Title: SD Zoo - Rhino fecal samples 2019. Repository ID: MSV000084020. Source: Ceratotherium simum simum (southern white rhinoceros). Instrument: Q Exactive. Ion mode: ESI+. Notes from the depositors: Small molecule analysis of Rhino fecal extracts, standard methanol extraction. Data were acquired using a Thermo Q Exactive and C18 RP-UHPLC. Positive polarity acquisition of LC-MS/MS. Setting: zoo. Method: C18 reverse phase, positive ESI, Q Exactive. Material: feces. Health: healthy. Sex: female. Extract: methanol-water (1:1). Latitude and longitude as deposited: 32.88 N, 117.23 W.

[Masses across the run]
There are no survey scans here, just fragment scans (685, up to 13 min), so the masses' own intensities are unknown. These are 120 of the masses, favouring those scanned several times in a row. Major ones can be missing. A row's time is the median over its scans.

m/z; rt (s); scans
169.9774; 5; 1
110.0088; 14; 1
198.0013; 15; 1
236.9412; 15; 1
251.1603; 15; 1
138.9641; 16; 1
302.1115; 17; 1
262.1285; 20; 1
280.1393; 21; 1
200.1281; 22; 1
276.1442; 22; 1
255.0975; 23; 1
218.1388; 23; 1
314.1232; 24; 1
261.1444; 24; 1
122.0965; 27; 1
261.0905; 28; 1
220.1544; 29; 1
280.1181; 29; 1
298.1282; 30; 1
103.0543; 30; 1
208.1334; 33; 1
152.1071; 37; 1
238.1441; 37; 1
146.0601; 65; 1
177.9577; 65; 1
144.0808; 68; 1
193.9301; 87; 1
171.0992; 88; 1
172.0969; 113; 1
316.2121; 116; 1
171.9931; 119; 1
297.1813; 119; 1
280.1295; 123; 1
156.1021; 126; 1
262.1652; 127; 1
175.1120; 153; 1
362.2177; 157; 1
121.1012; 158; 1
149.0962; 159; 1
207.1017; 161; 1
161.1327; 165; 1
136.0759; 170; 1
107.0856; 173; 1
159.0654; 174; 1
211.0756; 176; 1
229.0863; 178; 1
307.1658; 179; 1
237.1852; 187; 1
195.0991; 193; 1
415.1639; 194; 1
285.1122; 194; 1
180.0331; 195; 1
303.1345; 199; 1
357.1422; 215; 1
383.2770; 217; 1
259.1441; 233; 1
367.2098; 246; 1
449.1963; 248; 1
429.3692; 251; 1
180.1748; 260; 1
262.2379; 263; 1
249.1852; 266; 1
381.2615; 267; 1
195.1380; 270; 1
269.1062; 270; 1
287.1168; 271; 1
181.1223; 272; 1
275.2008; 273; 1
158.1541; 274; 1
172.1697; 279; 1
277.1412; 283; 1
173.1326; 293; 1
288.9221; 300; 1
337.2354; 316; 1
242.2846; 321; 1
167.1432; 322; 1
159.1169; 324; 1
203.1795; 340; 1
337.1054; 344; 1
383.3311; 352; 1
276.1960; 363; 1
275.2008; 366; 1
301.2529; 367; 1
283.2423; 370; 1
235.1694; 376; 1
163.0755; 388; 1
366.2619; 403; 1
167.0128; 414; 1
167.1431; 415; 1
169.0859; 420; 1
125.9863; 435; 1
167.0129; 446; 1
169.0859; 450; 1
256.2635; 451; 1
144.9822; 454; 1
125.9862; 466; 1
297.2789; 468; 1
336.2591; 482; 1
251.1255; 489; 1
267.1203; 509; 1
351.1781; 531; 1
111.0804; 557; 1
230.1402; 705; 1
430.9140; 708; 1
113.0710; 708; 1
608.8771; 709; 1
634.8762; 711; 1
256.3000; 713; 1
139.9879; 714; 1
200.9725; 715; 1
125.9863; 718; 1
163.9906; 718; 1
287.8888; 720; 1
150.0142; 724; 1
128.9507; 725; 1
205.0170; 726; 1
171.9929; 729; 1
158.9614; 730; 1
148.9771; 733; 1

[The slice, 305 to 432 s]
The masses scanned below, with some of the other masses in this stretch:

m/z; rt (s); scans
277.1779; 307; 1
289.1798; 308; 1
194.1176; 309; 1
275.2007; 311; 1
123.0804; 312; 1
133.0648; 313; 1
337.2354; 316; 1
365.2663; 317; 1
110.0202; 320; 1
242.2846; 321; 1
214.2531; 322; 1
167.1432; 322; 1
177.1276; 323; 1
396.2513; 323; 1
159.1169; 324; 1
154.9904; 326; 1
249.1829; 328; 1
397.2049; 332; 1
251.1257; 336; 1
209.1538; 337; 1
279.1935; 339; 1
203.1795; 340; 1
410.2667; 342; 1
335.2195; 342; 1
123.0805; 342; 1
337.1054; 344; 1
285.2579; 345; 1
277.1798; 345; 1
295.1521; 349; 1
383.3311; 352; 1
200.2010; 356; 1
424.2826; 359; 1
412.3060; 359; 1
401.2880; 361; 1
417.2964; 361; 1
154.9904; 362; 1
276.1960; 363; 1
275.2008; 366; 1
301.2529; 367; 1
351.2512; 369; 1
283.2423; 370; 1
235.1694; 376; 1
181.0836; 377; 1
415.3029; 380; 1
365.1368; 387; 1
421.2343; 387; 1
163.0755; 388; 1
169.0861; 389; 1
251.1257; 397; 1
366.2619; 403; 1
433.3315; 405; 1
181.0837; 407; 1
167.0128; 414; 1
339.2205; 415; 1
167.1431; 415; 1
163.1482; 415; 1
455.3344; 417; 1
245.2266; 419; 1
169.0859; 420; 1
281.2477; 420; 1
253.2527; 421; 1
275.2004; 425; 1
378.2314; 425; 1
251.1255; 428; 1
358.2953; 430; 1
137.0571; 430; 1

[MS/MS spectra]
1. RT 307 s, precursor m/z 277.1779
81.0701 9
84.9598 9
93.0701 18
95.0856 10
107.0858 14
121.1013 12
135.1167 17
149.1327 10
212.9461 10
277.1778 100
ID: Tentative composition C15H26NaO3+. Estimated probability 0.67.
Assigned peaks: 81.0701 C6H9+ loss of C9H17NaO3; 93.0701 C7H9+ loss of C8H17NaO3; 95.0856 C7H11+ loss of C8H15NaO3; 107.0858 C8H11+ loss of C7H15NaO3; 121.1013 C9H13+ loss of C6H13NaO3; 135.1167 C10H15+ loss of C5H11NaO3; 149.1327 C11H17+ loss of C4H9NaO3; 277.1778 C15H26NaO3+ (precursor)

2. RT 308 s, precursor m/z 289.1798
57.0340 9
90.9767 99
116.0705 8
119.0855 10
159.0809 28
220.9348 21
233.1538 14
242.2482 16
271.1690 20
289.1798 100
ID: Ion formula C18H25O3+; adduct and structure open. A better scan would help confirm this.

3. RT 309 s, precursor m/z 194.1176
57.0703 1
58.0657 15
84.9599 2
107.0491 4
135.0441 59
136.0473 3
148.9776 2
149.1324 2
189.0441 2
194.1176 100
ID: Tentatively (4-carboxyphenyl)methyl-trimethylazanium, C[N+](C)(C)Cc1ccc(C(=O)O)cc1 (C11H16NO2, [M]+). Estimated probability 0.57.
Assigned peaks: 58.0657 C3H8N+ loss of C8H8O2; 107.0491 C7H7O+ loss of C4H9NO; 135.0441 C8H7O2+ loss of C3H9N; 194.1176 C11H16NO2+ (precursor)
Ranked candidates for C11H16NO2 [M]+: (4-carboxyphenyl)methyl-trimethylazanium, C[N+](C)(C)Cc1ccc(C(=O)O)cc1, p=0.57; (3-carboxyphenyl)methyl-trimethylazanium, C[N+](C)(C)Cc1cccc(C(=O)O)c1, p=0.06; something else, p=0.37

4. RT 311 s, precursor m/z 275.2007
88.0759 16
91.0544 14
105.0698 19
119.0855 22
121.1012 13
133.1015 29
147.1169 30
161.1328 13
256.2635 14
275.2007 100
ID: By mass alone: 161.1328 C12H17+, 147.1169 C11H15+, 133.1015 C10H13+, 121.1012 C9H13+, 119.0855 C9H11+, 105.0698 C8H9+, 91.0544 C7H7+. Often a marker: 91.0544 (benzyl or tropylium); isomers are possible. No formula scored well. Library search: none.

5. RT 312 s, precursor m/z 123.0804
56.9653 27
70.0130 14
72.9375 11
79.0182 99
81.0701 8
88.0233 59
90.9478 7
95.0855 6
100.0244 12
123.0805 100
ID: Likely formula C8H10O ([M+H]+, ion C8H11O+).

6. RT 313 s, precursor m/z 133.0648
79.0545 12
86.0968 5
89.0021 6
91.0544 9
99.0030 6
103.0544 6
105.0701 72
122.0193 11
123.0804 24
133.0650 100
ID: Ion formula C9H9O+; adduct and structure open. A better scan would help confirm this. Estimated probability 0.98.
Assigned peaks: 79.0545 C6H7+ loss of C3H2O; 91.0544 C7H7+ loss of C2H2O; 103.0544 C8H7+ loss of CH2O; 105.0701 C8H9+ loss of CO; 133.0650 C9H9O+ (precursor)

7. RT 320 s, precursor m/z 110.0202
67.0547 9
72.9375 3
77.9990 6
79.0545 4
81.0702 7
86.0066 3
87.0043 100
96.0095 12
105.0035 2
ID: No formula scored well. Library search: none.

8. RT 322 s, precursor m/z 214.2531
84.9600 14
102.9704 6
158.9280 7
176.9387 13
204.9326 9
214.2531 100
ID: Tentative composition C14H32N+.

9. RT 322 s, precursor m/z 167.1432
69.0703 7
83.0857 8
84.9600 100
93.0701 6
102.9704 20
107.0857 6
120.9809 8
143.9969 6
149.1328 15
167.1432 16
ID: Ion formula C11H19O+; adduct and structure open. Some main peaks are unassigned, so the spectrum may be mixed.

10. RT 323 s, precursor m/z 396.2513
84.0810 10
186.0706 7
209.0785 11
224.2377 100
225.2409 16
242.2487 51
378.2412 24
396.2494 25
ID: Likely formula C18H38NO6P ([M+H]+, ion C18H39NO6P+). Estimated probability 0.81.
Assigned peaks: 84.0810 C5H10N+; 224.2377 C15H30N+ loss of C3H9O6P; 242.2487 C15H32NO+ loss of C3H7O5P; 378.2412 C18H37NO5P+ loss of H2O; 396.2494 C18H39NO6P+ (precursor)

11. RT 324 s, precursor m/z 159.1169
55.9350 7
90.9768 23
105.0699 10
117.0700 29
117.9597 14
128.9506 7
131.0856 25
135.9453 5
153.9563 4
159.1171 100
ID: Ion formula C12H15+; adduct and structure open. A better scan would help confirm this. Estimated probability 0.94.
Assigned peaks: 105.0699 C8H9+ loss of C4H6; 117.0700 C9H9+ loss of C3H6; 131.0856 C10H11+ loss of C2H4; 159.1171 C12H15+ (precursor)

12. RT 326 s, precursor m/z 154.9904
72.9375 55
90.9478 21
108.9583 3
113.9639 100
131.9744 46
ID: Likely inorganic or metal-containing ion. Estimated probability 0.80.

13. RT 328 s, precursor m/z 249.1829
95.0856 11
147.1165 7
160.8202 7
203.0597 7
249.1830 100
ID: Tentative composition C14H26NaO2+. Estimated probability 0.51.
Assigned peaks: 95.0856 C7H11+ loss of C7H15NaO2; 147.1165 C11H15+; 249.1830 C14H26NaO2+ (precursor)
Ranked candidates for C14H26O2 [M+Na]+: 2-Hexenyl octanoate, CCCC=CCOC(=O)CCCCCCC, p=0.33; something else, p=0.67

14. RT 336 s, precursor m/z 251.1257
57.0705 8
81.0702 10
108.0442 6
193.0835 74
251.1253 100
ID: Tentative composition C12H20NaO4+. Estimated probability 0.59.
Assigned peaks: 57.0705 C4H9+ loss of C8H11NaO4; 81.0702 C6H9+ loss of C6H11NaO4; 193.0835 C9H14NaO3+ loss of C3H6O; 251.1253 C12H20NaO4+ (precursor)

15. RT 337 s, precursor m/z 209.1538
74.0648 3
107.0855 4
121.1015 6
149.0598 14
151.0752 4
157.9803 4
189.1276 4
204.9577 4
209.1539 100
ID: Tentative composition C13H21O2+.

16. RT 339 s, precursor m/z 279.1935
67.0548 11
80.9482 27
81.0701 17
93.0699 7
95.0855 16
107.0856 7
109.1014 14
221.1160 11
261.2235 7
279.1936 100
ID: By mass alone: 109.1014 C8H13+, 95.0855 C7H11+, 93.0699 C7H9+, 81.0701 C6H9+. No formula scored well. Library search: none.

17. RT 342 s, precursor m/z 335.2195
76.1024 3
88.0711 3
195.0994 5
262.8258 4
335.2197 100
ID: Likely formula C18H32O4 ([M+Na]+, ion C18H32NaO4+).

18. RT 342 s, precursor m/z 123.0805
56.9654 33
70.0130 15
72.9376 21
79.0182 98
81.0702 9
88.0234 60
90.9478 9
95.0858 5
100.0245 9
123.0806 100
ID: Likely formula C8H10O ([M+H]+, ion C8H11O+).

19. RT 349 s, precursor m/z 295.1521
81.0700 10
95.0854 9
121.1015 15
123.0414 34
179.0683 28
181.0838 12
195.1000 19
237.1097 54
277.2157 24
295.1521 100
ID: Likely formula C14H24O5 ([M+Na]+, ion C14H24NaO5+). Estimated probability 0.77.
Assigned peaks: 81.0700 C6H9+; 95.0854 C7H11+; 121.1015 C9H13+ loss of C5H11NaO5; 123.0414 C5H8NaO2+ loss of C9H16O3; 179.0683 C8H12NaO3+ loss of C6H12O2; 181.0838 C8H14NaO3+ loss of C6H10O2; 195.1000 C9H16NaO3+ loss of C5H8O2; 237.1097 C11H18NaO4+ loss of C3H6O; 295.1521 C14H24NaO5+ (precursor)
Ranked candidates for C14H24O5 [M+Na]+: CC(CC1COC(C)(C)O1)C1OC(C)(C)OC1C=O, p=0.09; CC=CC1OC(C)(C)OC1C(O)C1COC(C)(C)O1, p=0.05; something else, p=0.86

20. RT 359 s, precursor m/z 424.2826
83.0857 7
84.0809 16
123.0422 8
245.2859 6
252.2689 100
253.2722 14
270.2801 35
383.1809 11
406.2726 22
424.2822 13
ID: Likely formula C20H42NO6P ([M+H]+, ion C20H43NO6P+). Estimated probability 0.88. Likely class: Glycerophospholipids.
Assigned peaks: 83.0857 C6H11+; 84.0809 C5H10N+; 252.2689 C17H34N+ loss of C3H9O6P; 270.2801 C17H36NO+ loss of C3H7O5P; 406.2726 C20H41NO5P+ loss of H2O; 424.2822 C20H43NO6P+ (precursor)

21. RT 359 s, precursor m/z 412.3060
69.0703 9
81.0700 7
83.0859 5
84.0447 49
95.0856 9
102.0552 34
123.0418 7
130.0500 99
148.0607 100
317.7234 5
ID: A weak lead: FA 18:1 amide of glutamic acid, C23H41NO5, [M+H]+. Estimated probability 0.52.
Assigned peaks: 69.0703 C5H9+; 81.0700 C6H9+; 83.0859 C6H11+; 84.0447 C4H6NO+; 95.0856 C7H11+; 102.0552 C4H8NO2+; 130.0500 C5H8NO3+; 148.0607 C5H10NO4+

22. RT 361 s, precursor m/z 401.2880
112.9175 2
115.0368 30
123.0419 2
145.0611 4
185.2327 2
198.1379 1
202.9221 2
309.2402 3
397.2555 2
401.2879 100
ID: Likely formula C20H42O6 ([M+Na]+, ion C20H42NaO6+). A better scan would help confirm this. Estimated probability 0.80.
Assigned peaks: 115.0368 C3H8NaO3+; 309.2402 C17H34NaO3+ loss of C3H8O3; 401.2879 C20H42NaO6+ (precursor)

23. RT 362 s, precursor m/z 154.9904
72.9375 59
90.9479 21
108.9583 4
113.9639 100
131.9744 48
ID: Likely inorganic or metal-containing ion. Estimated probability 0.80.

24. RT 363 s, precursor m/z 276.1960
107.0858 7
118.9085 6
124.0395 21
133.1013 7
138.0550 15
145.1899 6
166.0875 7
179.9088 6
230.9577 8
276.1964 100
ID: Likely formula C17H25NO2 ([M+H]+, ion C17H26NO2+). Estimated probability 0.89.
Assigned peaks: 107.0858 C8H11+ loss of C9H15NO2; 124.0395 C6H6NO2+ loss of C11H20; 133.1013 C10H13+ loss of C7H13NO2; 138.0550 C7H8NO2+ loss of C10H18; 166.0875 C9H12NO2+ loss of C8H14; 276.1964 C17H26NO2+ (precursor)
Ranked candidates for C17H25NO2 [M+H]+: Menthyl anthranilate, CC1CCC(C(C)C)C(OC(=O)c2ccccc2N)C1, p=0.13; something else, p=0.87

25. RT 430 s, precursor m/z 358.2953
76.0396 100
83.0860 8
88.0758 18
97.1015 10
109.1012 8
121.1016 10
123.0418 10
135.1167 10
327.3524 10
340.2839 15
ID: Ion formula C20H40NO4+; adduct and structure open. Estimated probability 1.00. Likely class: Carboxylic acids and derivatives.
Assigned peaks: 76.0396 C2H6NO2+; 83.0860 C6H11+; 88.0758 C4H10NO+; 97.1015 C7H13+; 109.1012 C8H13+; 121.1016 C9H13+; 135.1167 C10H15+

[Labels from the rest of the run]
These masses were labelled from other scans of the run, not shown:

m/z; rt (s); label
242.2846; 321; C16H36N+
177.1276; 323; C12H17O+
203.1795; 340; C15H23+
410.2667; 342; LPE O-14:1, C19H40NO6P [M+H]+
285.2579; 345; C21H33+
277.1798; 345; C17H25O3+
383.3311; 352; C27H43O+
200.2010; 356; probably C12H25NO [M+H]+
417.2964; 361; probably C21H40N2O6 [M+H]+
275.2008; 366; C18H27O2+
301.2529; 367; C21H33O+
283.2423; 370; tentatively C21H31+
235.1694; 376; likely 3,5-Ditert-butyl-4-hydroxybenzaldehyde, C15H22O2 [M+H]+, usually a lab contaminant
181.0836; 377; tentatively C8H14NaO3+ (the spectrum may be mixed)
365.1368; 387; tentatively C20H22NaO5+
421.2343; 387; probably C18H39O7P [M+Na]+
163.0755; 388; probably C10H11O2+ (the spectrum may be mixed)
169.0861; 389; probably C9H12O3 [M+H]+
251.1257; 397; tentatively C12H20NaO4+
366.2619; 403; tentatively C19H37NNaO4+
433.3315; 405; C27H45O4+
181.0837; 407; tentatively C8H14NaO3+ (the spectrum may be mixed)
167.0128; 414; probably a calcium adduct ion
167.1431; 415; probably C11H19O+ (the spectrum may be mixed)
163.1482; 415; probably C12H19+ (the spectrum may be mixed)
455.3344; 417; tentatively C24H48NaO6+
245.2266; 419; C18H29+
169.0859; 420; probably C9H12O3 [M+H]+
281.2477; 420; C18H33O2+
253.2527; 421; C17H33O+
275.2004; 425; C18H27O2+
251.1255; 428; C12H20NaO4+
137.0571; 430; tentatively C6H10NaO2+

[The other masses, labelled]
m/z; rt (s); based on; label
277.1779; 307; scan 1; tentatively C15H26NaO3+
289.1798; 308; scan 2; probably C18H25O3+
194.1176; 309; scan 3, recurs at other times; tentatively (4-carboxyphenyl)methyl-trimethylazanium, C11H16NO2 [M]+, usually a lab contaminant (perhaps background, or a peak's tail)
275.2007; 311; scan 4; unassigned
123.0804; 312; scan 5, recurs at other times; probably C8H10O [M+H]+ (perhaps background, or a peak's tail)
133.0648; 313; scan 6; probably C9H9O+
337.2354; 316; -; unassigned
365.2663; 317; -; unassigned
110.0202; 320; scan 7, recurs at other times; unassigned (perhaps background, or a peak's tail)
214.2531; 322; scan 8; tentatively C14H32N+
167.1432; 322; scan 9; probably C11H19O+ (the spectrum may be mixed)
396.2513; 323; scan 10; probably C18H38NO6P [M+H]+
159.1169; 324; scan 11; probably C12H15+
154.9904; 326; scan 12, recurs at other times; probably an inorganic or metal-containing ion (perhaps background, or a peak's tail)
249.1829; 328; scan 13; tentatively C14H26NaO2+
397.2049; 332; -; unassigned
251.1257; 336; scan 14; tentatively C12H20NaO4+
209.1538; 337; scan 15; tentatively C13H21O2+
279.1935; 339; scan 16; unassigned
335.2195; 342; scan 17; probably C18H32O4 [M+Na]+
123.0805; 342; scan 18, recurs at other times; probably C8H10O [M+H]+ (perhaps background, or a peak's tail)
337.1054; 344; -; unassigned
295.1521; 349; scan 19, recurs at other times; probably C14H24O5 [M+Na]+ (perhaps background, or a peak's tail)
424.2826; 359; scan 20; probably C20H42NO6P [M+H]+
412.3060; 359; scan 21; tentatively FA 18:1 amide of glutamic acid, C23H41NO5 [M+H]+
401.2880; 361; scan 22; probably C20H42O6 [M+Na]+
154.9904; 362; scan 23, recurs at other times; probably an inorganic or metal-containing ion (perhaps background, or a peak's tail)
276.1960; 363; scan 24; probably C17H25NO2 [M+H]+
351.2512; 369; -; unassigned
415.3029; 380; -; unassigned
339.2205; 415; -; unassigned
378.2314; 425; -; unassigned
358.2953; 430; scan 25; C20H40NO4+